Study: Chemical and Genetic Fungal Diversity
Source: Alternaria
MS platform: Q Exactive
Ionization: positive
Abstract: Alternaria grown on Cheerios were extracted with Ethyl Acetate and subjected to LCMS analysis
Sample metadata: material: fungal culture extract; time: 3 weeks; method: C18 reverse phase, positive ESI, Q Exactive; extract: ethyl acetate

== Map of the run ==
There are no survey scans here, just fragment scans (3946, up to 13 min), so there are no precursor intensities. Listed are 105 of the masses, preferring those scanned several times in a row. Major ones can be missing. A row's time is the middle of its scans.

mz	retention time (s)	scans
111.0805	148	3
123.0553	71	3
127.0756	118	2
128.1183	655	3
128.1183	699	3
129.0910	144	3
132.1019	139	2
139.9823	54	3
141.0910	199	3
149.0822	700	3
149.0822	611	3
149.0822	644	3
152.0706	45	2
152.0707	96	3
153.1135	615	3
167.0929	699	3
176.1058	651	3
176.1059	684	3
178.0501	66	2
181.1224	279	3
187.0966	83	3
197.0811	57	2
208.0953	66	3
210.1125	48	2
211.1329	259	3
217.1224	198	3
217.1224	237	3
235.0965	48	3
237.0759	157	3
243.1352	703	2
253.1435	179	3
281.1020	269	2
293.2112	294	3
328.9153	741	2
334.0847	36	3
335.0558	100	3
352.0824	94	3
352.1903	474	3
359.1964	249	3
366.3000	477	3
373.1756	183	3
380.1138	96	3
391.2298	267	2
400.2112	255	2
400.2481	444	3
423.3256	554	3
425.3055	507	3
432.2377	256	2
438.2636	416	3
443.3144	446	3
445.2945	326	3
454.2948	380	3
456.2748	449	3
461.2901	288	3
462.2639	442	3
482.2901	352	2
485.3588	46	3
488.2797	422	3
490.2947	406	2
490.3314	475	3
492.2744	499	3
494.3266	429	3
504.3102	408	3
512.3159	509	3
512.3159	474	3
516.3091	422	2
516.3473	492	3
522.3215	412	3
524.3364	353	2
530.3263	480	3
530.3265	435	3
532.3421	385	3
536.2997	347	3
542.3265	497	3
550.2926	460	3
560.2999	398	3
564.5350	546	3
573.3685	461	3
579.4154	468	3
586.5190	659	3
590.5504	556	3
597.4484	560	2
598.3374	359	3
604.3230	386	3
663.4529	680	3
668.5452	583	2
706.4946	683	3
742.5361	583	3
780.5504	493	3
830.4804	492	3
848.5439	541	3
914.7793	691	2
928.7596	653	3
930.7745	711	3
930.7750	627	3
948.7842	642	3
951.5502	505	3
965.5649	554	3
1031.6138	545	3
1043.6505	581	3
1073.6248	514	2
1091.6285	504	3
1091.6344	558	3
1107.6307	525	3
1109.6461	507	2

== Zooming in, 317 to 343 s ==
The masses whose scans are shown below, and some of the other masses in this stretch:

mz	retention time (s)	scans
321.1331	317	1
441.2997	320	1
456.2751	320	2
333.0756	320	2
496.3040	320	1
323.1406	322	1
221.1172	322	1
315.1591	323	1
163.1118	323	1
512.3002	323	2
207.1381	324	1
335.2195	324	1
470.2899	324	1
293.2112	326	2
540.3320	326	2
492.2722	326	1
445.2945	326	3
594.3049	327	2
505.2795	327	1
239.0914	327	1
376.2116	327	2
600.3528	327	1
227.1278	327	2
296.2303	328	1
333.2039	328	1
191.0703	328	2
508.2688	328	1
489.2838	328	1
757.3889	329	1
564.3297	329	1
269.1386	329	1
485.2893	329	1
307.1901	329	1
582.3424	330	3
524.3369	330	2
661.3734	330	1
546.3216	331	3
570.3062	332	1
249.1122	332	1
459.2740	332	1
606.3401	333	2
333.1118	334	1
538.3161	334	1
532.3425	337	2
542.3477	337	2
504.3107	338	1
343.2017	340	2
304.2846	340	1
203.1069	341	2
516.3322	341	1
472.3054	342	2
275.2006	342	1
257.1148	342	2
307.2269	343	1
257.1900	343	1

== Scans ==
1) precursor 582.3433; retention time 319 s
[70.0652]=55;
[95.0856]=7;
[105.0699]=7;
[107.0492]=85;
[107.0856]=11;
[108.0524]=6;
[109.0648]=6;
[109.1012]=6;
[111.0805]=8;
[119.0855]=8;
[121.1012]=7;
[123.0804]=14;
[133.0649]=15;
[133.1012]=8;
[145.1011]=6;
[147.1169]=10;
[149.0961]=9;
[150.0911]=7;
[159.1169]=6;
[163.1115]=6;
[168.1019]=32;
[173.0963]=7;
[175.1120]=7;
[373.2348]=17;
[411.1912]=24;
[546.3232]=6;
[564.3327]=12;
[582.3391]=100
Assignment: Ion formula probably C34H48NO7+. (p = 0.77).
Assigned peaks:
- m/z 582.3391 precursor
- m/z 564.3327 C34H46NO6+
- m/z 546.3232 C34H44NO5+
- m/z 175.1120 C12H15O+
- m/z 173.0963 C12H13O+
- m/z 168.1019 C9H14NO2+
- m/z 163.1115 C11H15O+
- m/z 159.1169 C12H15+
- m/z 150.0911 C9H12NO+
- m/z 149.0961 C10H13O+
- m/z 145.1011 C11H13+
- m/z 133.0649 C9H9O+
- m/z 123.0804 C8H11O+
- m/z 119.0855 C9H11+
- m/z 111.0805 C7H11O+
- m/z 109.1012 C8H13+
- m/z 109.0648 C7H9O+
- m/z 107.0856 C8H11+
- m/z 107.0492 C7H7O+
- m/z 105.0699 C8H9+
- m/z 95.0856 C7H11+
- m/z 70.0652 C4H8N+

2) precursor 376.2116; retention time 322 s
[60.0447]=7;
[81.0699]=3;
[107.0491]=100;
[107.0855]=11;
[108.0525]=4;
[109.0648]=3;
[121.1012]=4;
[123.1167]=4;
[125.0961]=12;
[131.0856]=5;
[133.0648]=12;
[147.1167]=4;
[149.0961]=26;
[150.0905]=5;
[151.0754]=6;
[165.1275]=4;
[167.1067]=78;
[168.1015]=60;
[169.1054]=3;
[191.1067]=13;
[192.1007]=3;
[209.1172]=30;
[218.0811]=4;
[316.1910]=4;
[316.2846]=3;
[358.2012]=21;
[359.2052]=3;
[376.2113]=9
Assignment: C21H30NO5+; most likely C21H29NO5 as [M+H]+. No structure assigned. (p = 0.92). Class: Benzene and substituted derivatives.
Assigned peaks:
- m/z 376.2113 precursor
- m/z 358.2012 C21H28NO4+
- m/z 209.1172 C12H17O3+
- m/z 191.1067 C12H15O2+
- m/z 168.1015 C9H14NO2+
- m/z 167.1067 C10H15O2+
- m/z 151.0754 C9H11O2+
- m/z 150.0905 C9H12NO+
- m/z 149.0961 C10H13O+
- m/z 133.0648 C9H9O+
- m/z 131.0856 C10H11+
- m/z 125.0961 C8H13O+
- m/z 123.1167 C9H15+
- m/z 107.0855 C8H11+
- m/z 107.0491 C7H7O+
- m/z 60.0447 C2H6NO+

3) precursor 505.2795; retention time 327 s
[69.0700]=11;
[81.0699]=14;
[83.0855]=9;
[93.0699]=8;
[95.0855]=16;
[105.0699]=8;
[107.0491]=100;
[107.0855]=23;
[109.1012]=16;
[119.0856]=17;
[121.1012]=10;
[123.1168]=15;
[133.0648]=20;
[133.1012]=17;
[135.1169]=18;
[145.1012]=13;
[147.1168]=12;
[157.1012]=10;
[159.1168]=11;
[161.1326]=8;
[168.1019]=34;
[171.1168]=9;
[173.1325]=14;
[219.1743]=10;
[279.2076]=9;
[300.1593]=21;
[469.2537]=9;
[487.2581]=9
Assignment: Composition C28H41O8+; not identified further. (p = 0.91).
Assigned peaks:
- m/z 219.1743 C15H23O+
- m/z 173.1325 C13H17+
- m/z 171.1168 C13H15+
- m/z 161.1326 C12H17+
- m/z 159.1168 C12H15+
- m/z 157.1012 C12H13+
- m/z 145.1012 C11H13+
- m/z 133.0648 C9H9O+
- m/z 123.1168 C9H15+
- m/z 119.0856 C9H11+
- m/z 109.1012 C8H13+
- m/z 107.0855 C8H11+
- m/z 107.0491 C7H7O+
- m/z 105.0699 C8H9+
- m/z 95.0855 C7H11+
- m/z 93.0699 C7H9+
- m/z 83.0855 C6H11+
- m/z 81.0699 C6H9+
- m/z 69.0700 C5H9+

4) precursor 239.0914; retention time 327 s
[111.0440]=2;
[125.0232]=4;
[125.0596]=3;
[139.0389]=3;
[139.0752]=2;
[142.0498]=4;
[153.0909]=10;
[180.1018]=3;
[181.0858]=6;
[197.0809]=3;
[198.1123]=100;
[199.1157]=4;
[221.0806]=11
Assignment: C12H15O5+; most likely C12H14O5 as [M+H]+. No structure assigned. Much of the strong signal is not assigned to this ion.

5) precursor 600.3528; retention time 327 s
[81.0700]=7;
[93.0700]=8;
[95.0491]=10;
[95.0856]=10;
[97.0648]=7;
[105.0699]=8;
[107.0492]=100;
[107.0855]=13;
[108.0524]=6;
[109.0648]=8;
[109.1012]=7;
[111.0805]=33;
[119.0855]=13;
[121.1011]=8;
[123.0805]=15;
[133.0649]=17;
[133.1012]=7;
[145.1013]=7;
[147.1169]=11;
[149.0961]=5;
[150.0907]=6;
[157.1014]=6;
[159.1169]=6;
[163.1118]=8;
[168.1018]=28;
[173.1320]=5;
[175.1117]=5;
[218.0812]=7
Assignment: Ion formula probably C34H50NO8+. (p = 0.59).
Assigned peaks:
- m/z 218.0812 C12H12NO3+
- m/z 175.1117 C12H15O+
- m/z 173.1320 C13H17+
- m/z 168.1018 C9H14NO2+
- m/z 163.1118 C11H15O+
- m/z 159.1169 C12H15+
- m/z 157.1014 C12H13+
- m/z 150.0907 C9H12NO+
- m/z 149.0961 C10H13O+
- m/z 145.1013 C11H13+
- m/z 133.0649 C9H9O+
- m/z 123.0805 C8H11O+
- m/z 119.0855 C9H11+
- m/z 111.0805 C7H11O+
- m/z 109.1012 C8H13+
- m/z 109.0648 C7H9O+
- m/z 107.0855 C8H11+
- m/z 107.0492 C7H7O+
- m/z 105.0699 C8H9+
- m/z 97.0648 C6H9O+
- m/z 95.0856 C7H11+
- m/z 95.0491 C6H7O+
- m/z 93.0700 C7H9+
- m/z 81.0700 C6H9+

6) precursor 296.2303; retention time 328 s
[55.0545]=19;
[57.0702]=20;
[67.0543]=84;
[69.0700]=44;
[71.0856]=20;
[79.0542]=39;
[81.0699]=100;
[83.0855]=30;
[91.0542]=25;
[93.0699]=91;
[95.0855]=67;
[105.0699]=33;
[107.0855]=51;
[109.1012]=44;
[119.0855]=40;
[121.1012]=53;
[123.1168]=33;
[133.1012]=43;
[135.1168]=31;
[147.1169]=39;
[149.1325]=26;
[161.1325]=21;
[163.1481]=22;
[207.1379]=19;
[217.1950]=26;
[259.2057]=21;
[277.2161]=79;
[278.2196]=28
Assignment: C18H31O3+; most likely C18H30O3 as [M+H]+. No structure assigned. The selected precursor is its M+1 isotope peak. (p = 0.77)

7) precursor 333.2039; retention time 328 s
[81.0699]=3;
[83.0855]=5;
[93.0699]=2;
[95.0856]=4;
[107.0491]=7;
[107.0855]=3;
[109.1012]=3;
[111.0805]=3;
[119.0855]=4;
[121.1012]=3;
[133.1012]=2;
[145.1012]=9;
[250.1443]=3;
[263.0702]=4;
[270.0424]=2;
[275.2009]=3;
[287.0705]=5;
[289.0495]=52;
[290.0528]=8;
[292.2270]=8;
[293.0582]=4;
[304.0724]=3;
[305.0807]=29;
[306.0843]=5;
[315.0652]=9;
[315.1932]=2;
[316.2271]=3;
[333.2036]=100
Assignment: Composition C18H30NaO4+; not identified further. A better scan would help confirm this.

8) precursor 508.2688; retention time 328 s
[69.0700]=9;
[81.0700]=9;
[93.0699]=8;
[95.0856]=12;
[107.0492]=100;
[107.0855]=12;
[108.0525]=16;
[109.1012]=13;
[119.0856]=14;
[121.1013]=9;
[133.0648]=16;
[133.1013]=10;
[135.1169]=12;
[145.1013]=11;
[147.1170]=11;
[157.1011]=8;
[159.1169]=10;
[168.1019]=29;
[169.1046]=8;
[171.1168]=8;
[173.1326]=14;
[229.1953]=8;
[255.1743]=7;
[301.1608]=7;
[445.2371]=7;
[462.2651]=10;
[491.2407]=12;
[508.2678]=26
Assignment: Ion formula probably C30H38NO6+. A better scan would help confirm this. (p = 0.87).
Assigned peaks:
- m/z 508.2678 precursor
- m/z 462.2651 C29H36NO4+
- m/z 445.2371 C29H33O4+
- m/z 255.1743 C18H23O+
- m/z 229.1953 C17H25+
- m/z 173.1326 C13H17+
- m/z 171.1168 C13H15+
- m/z 168.1019 C9H14NO2+
- m/z 159.1169 C12H15+
- m/z 157.1011 C12H13+
- m/z 145.1013 C11H13+
- m/z 133.0648 C9H9O+
- m/z 119.0856 C9H11+
- m/z 109.1012 C8H13+
- m/z 107.0855 C8H11+
- m/z 107.0492 C7H7O+
- m/z 95.0856 C7H11+
- m/z 93.0699 C7H9+
- m/z 81.0700 C6H9+
- m/z 69.0700 C5H9+

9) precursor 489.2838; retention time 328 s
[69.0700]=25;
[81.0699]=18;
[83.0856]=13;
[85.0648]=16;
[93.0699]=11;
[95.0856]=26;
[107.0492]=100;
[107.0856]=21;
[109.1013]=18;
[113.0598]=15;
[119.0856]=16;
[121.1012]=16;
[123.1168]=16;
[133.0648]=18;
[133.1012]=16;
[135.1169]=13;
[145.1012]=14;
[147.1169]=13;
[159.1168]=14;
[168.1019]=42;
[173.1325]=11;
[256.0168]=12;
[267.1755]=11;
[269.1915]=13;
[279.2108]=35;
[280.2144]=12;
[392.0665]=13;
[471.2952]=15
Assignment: Ion formula probably C28H41O7+. (p = 0.63).
Assigned peaks:
- m/z 279.2108 C21H27+
- m/z 173.1325 C13H17+
- m/z 159.1168 C12H15+
- m/z 145.1012 C11H13+
- m/z 133.0648 C9H9O+
- m/z 123.1168 C9H15+
- m/z 119.0856 C9H11+
- m/z 113.0598 C6H9O2+
- m/z 109.1013 C8H13+
- m/z 107.0856 C8H11+
- m/z 107.0492 C7H7O+
- m/z 95.0856 C7H11+
- m/z 93.0699 C7H9+
- m/z 85.0648 C5H9O+
- m/z 83.0856 C6H11+
- m/z 81.0699 C6H9+
- m/z 69.0700 C5H9+

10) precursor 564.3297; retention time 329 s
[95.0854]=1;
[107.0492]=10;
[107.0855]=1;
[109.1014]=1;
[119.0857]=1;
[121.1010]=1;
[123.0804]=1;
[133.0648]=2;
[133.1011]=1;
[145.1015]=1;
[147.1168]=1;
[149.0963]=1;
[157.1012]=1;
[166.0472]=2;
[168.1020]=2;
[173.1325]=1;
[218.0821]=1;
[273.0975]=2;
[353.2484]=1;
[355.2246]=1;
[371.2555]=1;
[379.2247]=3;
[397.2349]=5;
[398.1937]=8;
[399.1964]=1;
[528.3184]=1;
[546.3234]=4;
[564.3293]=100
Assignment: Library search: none. Ranked ion formulas (unconfirmed): C27H51NO9P+ 0.43. By mass alone: 173.1325 C13H17+, 168.1020 C9H14NO2+, 157.1012 C12H13+, 149.0963 C10H13O+, 145.1015 C11H13+, 123.0804 C8H11O+, 119.0857 C9H11+, 109.1014 C8H13+, 107.0855 C8H11+, 107.0492 C7H7O+, 95.0854 C7H11+.

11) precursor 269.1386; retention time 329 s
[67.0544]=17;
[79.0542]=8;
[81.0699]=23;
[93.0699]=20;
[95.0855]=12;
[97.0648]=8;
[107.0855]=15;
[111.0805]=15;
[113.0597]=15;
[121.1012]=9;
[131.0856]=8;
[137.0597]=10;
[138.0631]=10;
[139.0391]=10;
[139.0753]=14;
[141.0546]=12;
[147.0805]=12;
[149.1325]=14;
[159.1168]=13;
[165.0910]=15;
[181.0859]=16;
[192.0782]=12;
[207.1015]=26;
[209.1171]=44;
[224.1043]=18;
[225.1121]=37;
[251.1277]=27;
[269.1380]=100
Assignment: Composition C14H21O5+; not identified further. (p = 0.99).
Assigned peaks:
- m/z 269.1380 precursor
- m/z 251.1277 C14H19O4+
- m/z 225.1121 C12H17O4+
- m/z 224.1043 C12H16O4+•
- m/z 209.1171 C12H17O3+
- m/z 207.1015 C12H15O3+
- m/z 192.0782 C11H12O3+•
- m/z 181.0859 C10H13O3+
- m/z 165.0910 C10H13O2+
- m/z 159.1168 C12H15+
- m/z 149.1325 C11H17+
- m/z 147.0805 C10H11O+
- m/z 141.0546 C7H9O3+
- m/z 139.0753 C8H11O2+
- m/z 139.0391 C7H7O3+
- m/z 137.0597 C8H9O2+
- m/z 131.0856 C10H11+
- m/z 113.0597 C6H9O2+
- m/z 111.0805 C7H11O+
- m/z 107.0855 C8H11+
- m/z 97.0648 C6H9O+
- m/z 95.0855 C7H11+
- m/z 93.0699 C7H9+
- m/z 81.0699 C6H9+
- m/z 79.0542 C6H7+
- m/z 67.0544 C5H7+

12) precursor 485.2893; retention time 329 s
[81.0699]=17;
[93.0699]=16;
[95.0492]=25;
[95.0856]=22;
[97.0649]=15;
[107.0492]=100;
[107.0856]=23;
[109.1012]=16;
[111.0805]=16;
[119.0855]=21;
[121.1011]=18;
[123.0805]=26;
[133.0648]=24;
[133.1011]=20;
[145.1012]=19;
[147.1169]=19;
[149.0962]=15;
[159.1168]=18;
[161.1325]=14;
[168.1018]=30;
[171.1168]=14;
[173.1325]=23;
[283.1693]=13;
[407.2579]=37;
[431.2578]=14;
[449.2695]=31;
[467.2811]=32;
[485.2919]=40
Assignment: Ion formula probably C27H42NaO6+. A better scan would help confirm this. (p = 0.62).
Assigned peaks:
- m/z 485.2919 precursor
- m/z 407.2579 C27H35O3+
- m/z 283.1693 C19H23O2+
- m/z 173.1325 C13H17+
- m/z 171.1168 C13H15+
- m/z 161.1325 C12H17+
- m/z 159.1168 C12H15+
- m/z 149.0962 C10H13O+
- m/z 145.1012 C11H13+
- m/z 133.0648 C9H9O+
- m/z 123.0805 C8H11O+
- m/z 119.0855 C9H11+
- m/z 111.0805 C7H11O+
- m/z 109.1012 C8H13+
- m/z 107.0856 C8H11+
- m/z 107.0492 C7H7O+
- m/z 97.0649 C6H9O+
- m/z 95.0856 C7H11+
- m/z 95.0492 C6H7O+
- m/z 93.0699 C7H9+
- m/z 81.0699 C6H9+

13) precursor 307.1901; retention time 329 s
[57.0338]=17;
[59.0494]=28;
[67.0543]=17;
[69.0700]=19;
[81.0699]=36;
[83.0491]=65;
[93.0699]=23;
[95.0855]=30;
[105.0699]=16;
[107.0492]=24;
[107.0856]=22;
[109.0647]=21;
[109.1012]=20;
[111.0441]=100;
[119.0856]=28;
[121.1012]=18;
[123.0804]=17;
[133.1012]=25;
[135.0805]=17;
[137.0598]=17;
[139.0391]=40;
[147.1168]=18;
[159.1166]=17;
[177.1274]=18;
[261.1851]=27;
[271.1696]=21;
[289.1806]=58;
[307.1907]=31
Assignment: A weak lead: FA 18:5;O2, C18H26O4, [M+H]+. (p = 0.50).
Assigned peaks:
- m/z 307.1907 precursor
- m/z 289.1806 C18H25O3+
- m/z 271.1696 C18H23O2+
- m/z 261.1851 C17H25O2+
- m/z 177.1274 C12H17O+
- m/z 159.1166 C12H15+
- m/z 139.0391 C7H7O3+
- m/z 137.0598 C8H9O2+
- m/z 135.0805 C9H11O+
- m/z 123.0804 C8H11O+
- m/z 119.0856 C9H11+
- m/z 111.0441 C6H7O2+
- m/z 109.1012 C8H13+
- m/z 109.0647 C7H9O+
- m/z 107.0856 C8H11+
- m/z 107.0492 C7H7O+
- m/z 105.0699 C8H9+
- m/z 95.0855 C7H11+
- m/z 93.0699 C7H9+
- m/z 83.0491 C5H7O+
- m/z 81.0699 C6H9+
- m/z 69.0700 C5H9+
- m/z 67.0543 C5H7+
- m/z 59.0494 C3H7O+
- m/z 57.0338 C3H5O+

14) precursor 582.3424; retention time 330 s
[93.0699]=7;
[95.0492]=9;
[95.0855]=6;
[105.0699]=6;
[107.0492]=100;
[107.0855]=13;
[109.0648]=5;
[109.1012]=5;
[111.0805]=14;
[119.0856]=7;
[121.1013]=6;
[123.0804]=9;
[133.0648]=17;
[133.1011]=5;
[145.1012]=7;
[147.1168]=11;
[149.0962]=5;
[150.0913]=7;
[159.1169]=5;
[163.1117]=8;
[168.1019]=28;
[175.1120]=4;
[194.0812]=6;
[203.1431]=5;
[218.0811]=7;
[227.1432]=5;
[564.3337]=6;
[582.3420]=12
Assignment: Ion formula probably C34H48NO7+. (p = 0.77).
Assigned peaks:
- m/z 582.3420 precursor
- m/z 564.3337 C34H46NO6+
- m/z 227.1432 C16H19O+
- m/z 218.0811 C12H12NO3+
- m/z 203.1431 C14H19O+
- m/z 194.0812 C10H12NO3+
- m/z 175.1120 C12H15O+
- m/z 168.1019 C9H14NO2+
- m/z 163.1117 C11H15O+
- m/z 159.1169 C12H15+
- m/z 150.0913 C9H12NO+
- m/z 149.0962 C10H13O+
- m/z 145.1012 C11H13+
- m/z 133.0648 C9H9O+
- m/z 123.0804 C8H11O+
- m/z 119.0856 C9H11+
- m/z 111.0805 C7H11O+
- m/z 109.1012 C8H13+
- m/z 109.0648 C7H9O+
- m/z 107.0855 C8H11+
- m/z 107.0492 C7H7O+
- m/z 105.0699 C8H9+
- m/z 95.0855 C7H11+
- m/z 95.0492 C6H7O+
- m/z 93.0699 C7H9+

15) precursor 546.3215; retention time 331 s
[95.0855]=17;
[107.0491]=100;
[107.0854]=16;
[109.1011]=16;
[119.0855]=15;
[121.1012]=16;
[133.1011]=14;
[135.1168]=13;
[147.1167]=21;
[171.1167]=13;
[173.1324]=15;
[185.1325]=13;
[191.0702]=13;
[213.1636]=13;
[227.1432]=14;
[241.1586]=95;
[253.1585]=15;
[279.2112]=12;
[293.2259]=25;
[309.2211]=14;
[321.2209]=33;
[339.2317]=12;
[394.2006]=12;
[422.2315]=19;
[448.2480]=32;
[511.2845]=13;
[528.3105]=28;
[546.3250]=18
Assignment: Composition C34H44NO5+; not identified further. (p = 0.92).
Assigned peaks:
- m/z 546.3250 precursor
- m/z 528.3105 C34H42NO4+
- m/z 511.2845 C34H39O4+
- m/z 448.2480 C28H34NO4+
- m/z 422.2315 C26H32NO4+
- m/z 394.2006 C24H28NO4+
- m/z 339.2317 C23H31O2+
- m/z 321.2209 C23H29O+
- m/z 309.2211 C22H29O+
- m/z 293.2259 C22H29+
- m/z 279.2112 C21H27+
- m/z 253.1585 C18H21O+
- m/z 241.1586 C17H21O+
- m/z 227.1432 C16H19O+
- m/z 213.1636 C16H21+
- m/z 191.0702 C11H11O3+
- m/z 185.1325 C14H17+
- m/z 173.1324 C13H17+
- m/z 171.1167 C13H15+
- m/z 119.0855 C9H11+
- m/z 109.1011 C8H13+
- m/z 107.0854 C8H11+
- m/z 107.0491 C7H7O+
- m/z 95.0855 C7H11+

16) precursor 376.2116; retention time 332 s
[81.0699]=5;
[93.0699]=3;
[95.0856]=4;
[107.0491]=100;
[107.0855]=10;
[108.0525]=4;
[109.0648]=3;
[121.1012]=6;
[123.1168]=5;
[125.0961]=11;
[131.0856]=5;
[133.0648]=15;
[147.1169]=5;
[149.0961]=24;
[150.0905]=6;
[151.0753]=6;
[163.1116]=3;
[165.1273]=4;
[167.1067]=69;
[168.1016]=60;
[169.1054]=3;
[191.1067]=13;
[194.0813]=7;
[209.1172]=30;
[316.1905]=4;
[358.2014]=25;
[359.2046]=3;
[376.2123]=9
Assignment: C21H30NO5+; most likely C21H29NO5 as [M+H]+. No structure assigned. (p = 0.92). Class: Benzene and substituted derivatives.
Assigned peaks:
- m/z 376.2123 precursor
- m/z 358.2014 C21H28NO4+
- m/z 316.1905 C19H26NO3+
- m/z 209.1172 C12H17O3+
- m/z 194.0813 C10H12NO3+
- m/z 191.1067 C12H15O2+
- m/z 168.1016 C9H14NO2+
- m/z 167.1067 C10H15O2+
- m/z 151.0753 C9H11O2+
- m/z 150.0905 C9H12NO+
- m/z 149.0961 C10H13O+
- m/z 133.0648 C9H9O+
- m/z 131.0856 C10H11+
- m/z 125.0961 C8H13O+
- m/z 123.1168 C9H15+
- m/z 107.0855 C8H11+
- m/z 107.0491 C7H7O+
- m/z 81.0699 C6H9+

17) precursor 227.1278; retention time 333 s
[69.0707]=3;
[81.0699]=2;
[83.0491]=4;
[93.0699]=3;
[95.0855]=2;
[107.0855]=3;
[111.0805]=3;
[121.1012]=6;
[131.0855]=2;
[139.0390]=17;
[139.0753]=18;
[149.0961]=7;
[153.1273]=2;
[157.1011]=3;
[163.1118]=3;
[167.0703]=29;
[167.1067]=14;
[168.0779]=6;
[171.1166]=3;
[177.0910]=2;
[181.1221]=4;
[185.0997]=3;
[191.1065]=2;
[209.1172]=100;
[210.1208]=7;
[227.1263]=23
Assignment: C12H19O4+; most likely C12H18O4 as [M+H]+. No structure assigned. (p = 0.99). Class: Pyrans.
Candidates for C12H18O4 [M+H]+, with the chance of each:
- Scopupyrone, COc1cc(C(C)CC(C)O)oc(=O)c1C, p=31%
- not listed, p=69%
Assigned peaks:
- m/z 227.1263 precursor
- m/z 209.1172 C12H17O3+
- m/z 181.1221 C11H17O2+
- m/z 167.1067 C10H15O2+
- m/z 167.0703 C9H11O3+
- m/z 149.0961 C10H13O+
- m/z 139.0753 C8H11O2+
- m/z 139.0390 C7H7O3+

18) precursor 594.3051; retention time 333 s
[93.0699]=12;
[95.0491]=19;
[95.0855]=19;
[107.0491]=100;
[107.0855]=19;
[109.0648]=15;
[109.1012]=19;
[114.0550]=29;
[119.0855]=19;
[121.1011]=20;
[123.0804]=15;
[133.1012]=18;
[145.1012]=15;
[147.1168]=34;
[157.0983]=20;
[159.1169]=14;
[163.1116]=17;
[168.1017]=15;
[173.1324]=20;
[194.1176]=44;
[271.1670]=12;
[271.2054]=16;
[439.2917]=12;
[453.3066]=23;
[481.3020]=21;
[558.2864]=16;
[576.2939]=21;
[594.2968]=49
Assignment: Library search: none. Ranked ion formulas (unconfirmed): C27H49NO11P+ 0.66; C32H45NNaO8+ 0.08. If right, neutral C27H48NO11P, [M+H]+. Under C27H49NO11P+: fragments: 576.2939 C27H47NO10P+, 271.2054 C19H27O+, 271.1670 C11H28O5P+, 194.1176 C11H16NO2+, 173.1324 C13H17+, 168.1017 C9H14NO2+, 163.1116 C11H15O+, 159.1169 C12H15+, 145.1012 C11H13+, 123.0804 C8H11O+, 119.0855 C9H11+, 114.0550 C5H8NO2+, 109.1012 C8H13+, 109.0648 C7H9O+, 107.0855 C8H11+, 107.0491 C7H7O+, 95.0855 C7H11+, 95.0491 C6H7O+, 93.0699 C7H9+. Precursor loses H2O to 576.2939.

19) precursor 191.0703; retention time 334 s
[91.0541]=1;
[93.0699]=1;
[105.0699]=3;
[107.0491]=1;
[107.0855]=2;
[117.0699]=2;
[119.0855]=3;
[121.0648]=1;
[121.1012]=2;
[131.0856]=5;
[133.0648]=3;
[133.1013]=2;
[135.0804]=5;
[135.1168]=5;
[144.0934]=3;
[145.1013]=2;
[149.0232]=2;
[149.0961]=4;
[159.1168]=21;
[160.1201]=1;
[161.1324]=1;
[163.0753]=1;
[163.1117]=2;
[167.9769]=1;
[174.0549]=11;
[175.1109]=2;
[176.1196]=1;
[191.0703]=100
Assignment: Ion formula probably C11H11O3+. A better scan would help confirm this.

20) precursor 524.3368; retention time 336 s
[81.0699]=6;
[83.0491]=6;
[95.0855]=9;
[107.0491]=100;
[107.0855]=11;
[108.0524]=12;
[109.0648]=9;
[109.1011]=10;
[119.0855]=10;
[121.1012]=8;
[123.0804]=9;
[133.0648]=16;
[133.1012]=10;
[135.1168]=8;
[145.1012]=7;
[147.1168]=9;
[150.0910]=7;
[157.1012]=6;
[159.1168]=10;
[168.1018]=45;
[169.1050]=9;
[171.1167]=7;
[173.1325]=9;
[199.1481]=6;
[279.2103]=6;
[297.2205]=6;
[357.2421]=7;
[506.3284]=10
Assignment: Composition C32H46NO5+; not identified further. (p = 0.95).
Assigned peaks:
- m/z 506.3284 C32H44NO4+
- m/z 357.2421 C23H33O3+
- m/z 297.2205 C21H29O+
- m/z 279.2103 C21H27+
- m/z 199.1481 C15H19+
- m/z 173.1325 C13H17+
- m/z 171.1167 C13H15+
- m/z 168.1018 C9H14NO2+
- m/z 159.1168 C12H15+
- m/z 157.1012 C12H13+
- m/z 150.0910 C9H12NO+
- m/z 145.1012 C11H13+
- m/z 133.0648 C9H9O+
- m/z 123.0804 C8H11O+
- m/z 119.0855 C9H11+
- m/z 109.1011 C8H13+
- m/z 109.0648 C7H9O+
- m/z 107.0855 C8H11+
- m/z 107.0491 C7H7O+
- m/z 95.0855 C7H11+
- m/z 83.0491 C5H7O+
- m/z 81.0699 C6H9+

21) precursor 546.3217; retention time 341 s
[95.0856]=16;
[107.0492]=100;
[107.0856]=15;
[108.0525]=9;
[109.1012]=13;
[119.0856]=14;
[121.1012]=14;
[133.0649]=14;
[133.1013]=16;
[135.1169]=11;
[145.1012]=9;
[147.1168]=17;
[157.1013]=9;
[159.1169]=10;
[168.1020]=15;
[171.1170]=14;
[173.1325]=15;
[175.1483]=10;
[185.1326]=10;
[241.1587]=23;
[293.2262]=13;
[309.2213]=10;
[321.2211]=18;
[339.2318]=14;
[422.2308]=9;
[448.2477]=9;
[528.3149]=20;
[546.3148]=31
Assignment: C34H44NO5+; most likely C34H43NO5 as [M+H]+. No structure assigned. (p = 0.82).
Assigned peaks:
- m/z 448.2477 C28H34NO4+
- m/z 339.2318 C23H31O2+
- m/z 321.2211 C23H29O+
- m/z 309.2213 C22H29O+
- m/z 293.2262 C22H29+
- m/z 241.1587 C17H21O+
- m/z 185.1326 C14H17+
- m/z 175.1483 C13H19+
- m/z 173.1325 C13H17+
- m/z 171.1170 C13H15+
- m/z 168.1020 C9H14NO2+
- m/z 159.1169 C12H15+
- m/z 157.1013 C12H13+
- m/z 145.1012 C11H13+
- m/z 133.0649 C9H9O+
- m/z 119.0856 C9H11+
- m/z 109.1012 C8H13+
- m/z 107.0856 C8H11+
- m/z 107.0492 C7H7O+
- m/z 95.0856 C7H11+

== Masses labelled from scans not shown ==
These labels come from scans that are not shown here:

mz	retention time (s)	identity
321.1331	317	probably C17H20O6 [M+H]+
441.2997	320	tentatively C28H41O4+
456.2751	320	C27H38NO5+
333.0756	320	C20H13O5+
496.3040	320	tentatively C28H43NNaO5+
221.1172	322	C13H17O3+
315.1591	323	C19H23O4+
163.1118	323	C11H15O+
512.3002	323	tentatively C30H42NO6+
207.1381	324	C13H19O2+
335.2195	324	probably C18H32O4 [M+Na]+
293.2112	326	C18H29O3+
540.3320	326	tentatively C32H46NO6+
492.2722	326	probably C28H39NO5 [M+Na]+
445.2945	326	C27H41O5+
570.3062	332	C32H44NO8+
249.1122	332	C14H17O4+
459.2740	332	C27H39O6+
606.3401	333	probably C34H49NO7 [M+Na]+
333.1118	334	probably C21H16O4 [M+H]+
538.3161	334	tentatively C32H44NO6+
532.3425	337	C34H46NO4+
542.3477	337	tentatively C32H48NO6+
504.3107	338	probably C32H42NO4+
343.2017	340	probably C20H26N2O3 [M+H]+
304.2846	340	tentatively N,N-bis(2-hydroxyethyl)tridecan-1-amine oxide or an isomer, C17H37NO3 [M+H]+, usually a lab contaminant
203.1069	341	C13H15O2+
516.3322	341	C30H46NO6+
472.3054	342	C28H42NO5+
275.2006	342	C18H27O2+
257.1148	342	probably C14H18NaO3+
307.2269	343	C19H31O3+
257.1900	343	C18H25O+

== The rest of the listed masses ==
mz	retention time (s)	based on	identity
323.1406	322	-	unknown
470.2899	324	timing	probably [M+H]+ of the molecule that gives 492.2722 (C28H39NO5)
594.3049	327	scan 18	unknown
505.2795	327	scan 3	C28H41O8+
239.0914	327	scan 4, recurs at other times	probably C12H14O5 [M+H]+ (the spectrum may be mixed) (perhaps background, or a peak's tail)
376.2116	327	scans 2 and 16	probably C21H29NO5 [M+H]+
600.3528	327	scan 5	tentatively C34H50NO8+
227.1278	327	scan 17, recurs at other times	probably C12H18O4 [M+H]+ (perhaps background, or a peak's tail)
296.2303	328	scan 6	perhaps an isotope peak of C18H31O3+
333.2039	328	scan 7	probably C18H30NaO4+
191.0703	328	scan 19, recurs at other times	tentatively C11H11O3+ (perhaps background, or a peak's tail)
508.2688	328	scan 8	tentatively C30H38NO6+
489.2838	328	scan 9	tentatively C28H41O7+
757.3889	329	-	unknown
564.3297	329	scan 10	unknown
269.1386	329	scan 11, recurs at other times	C14H21O5+ (perhaps background, or a peak's tail)
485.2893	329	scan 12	tentatively C27H42NaO6+
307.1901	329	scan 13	tentatively FA 18:5;O2, C18H26O4 [M+H]+
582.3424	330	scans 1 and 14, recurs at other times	tentatively C34H48NO7+ (perhaps background, or a peak's tail)
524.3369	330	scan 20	C32H46NO5+
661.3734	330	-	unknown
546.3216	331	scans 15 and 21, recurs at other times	probably C34H43NO5 [M+H]+ (perhaps background, or a peak's tail)

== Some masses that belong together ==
- At 326 s, 2 masses probably come from one molecule, C28H39NO5: 492.2722 [M+Na]+ and 470.2899 [M+H]+.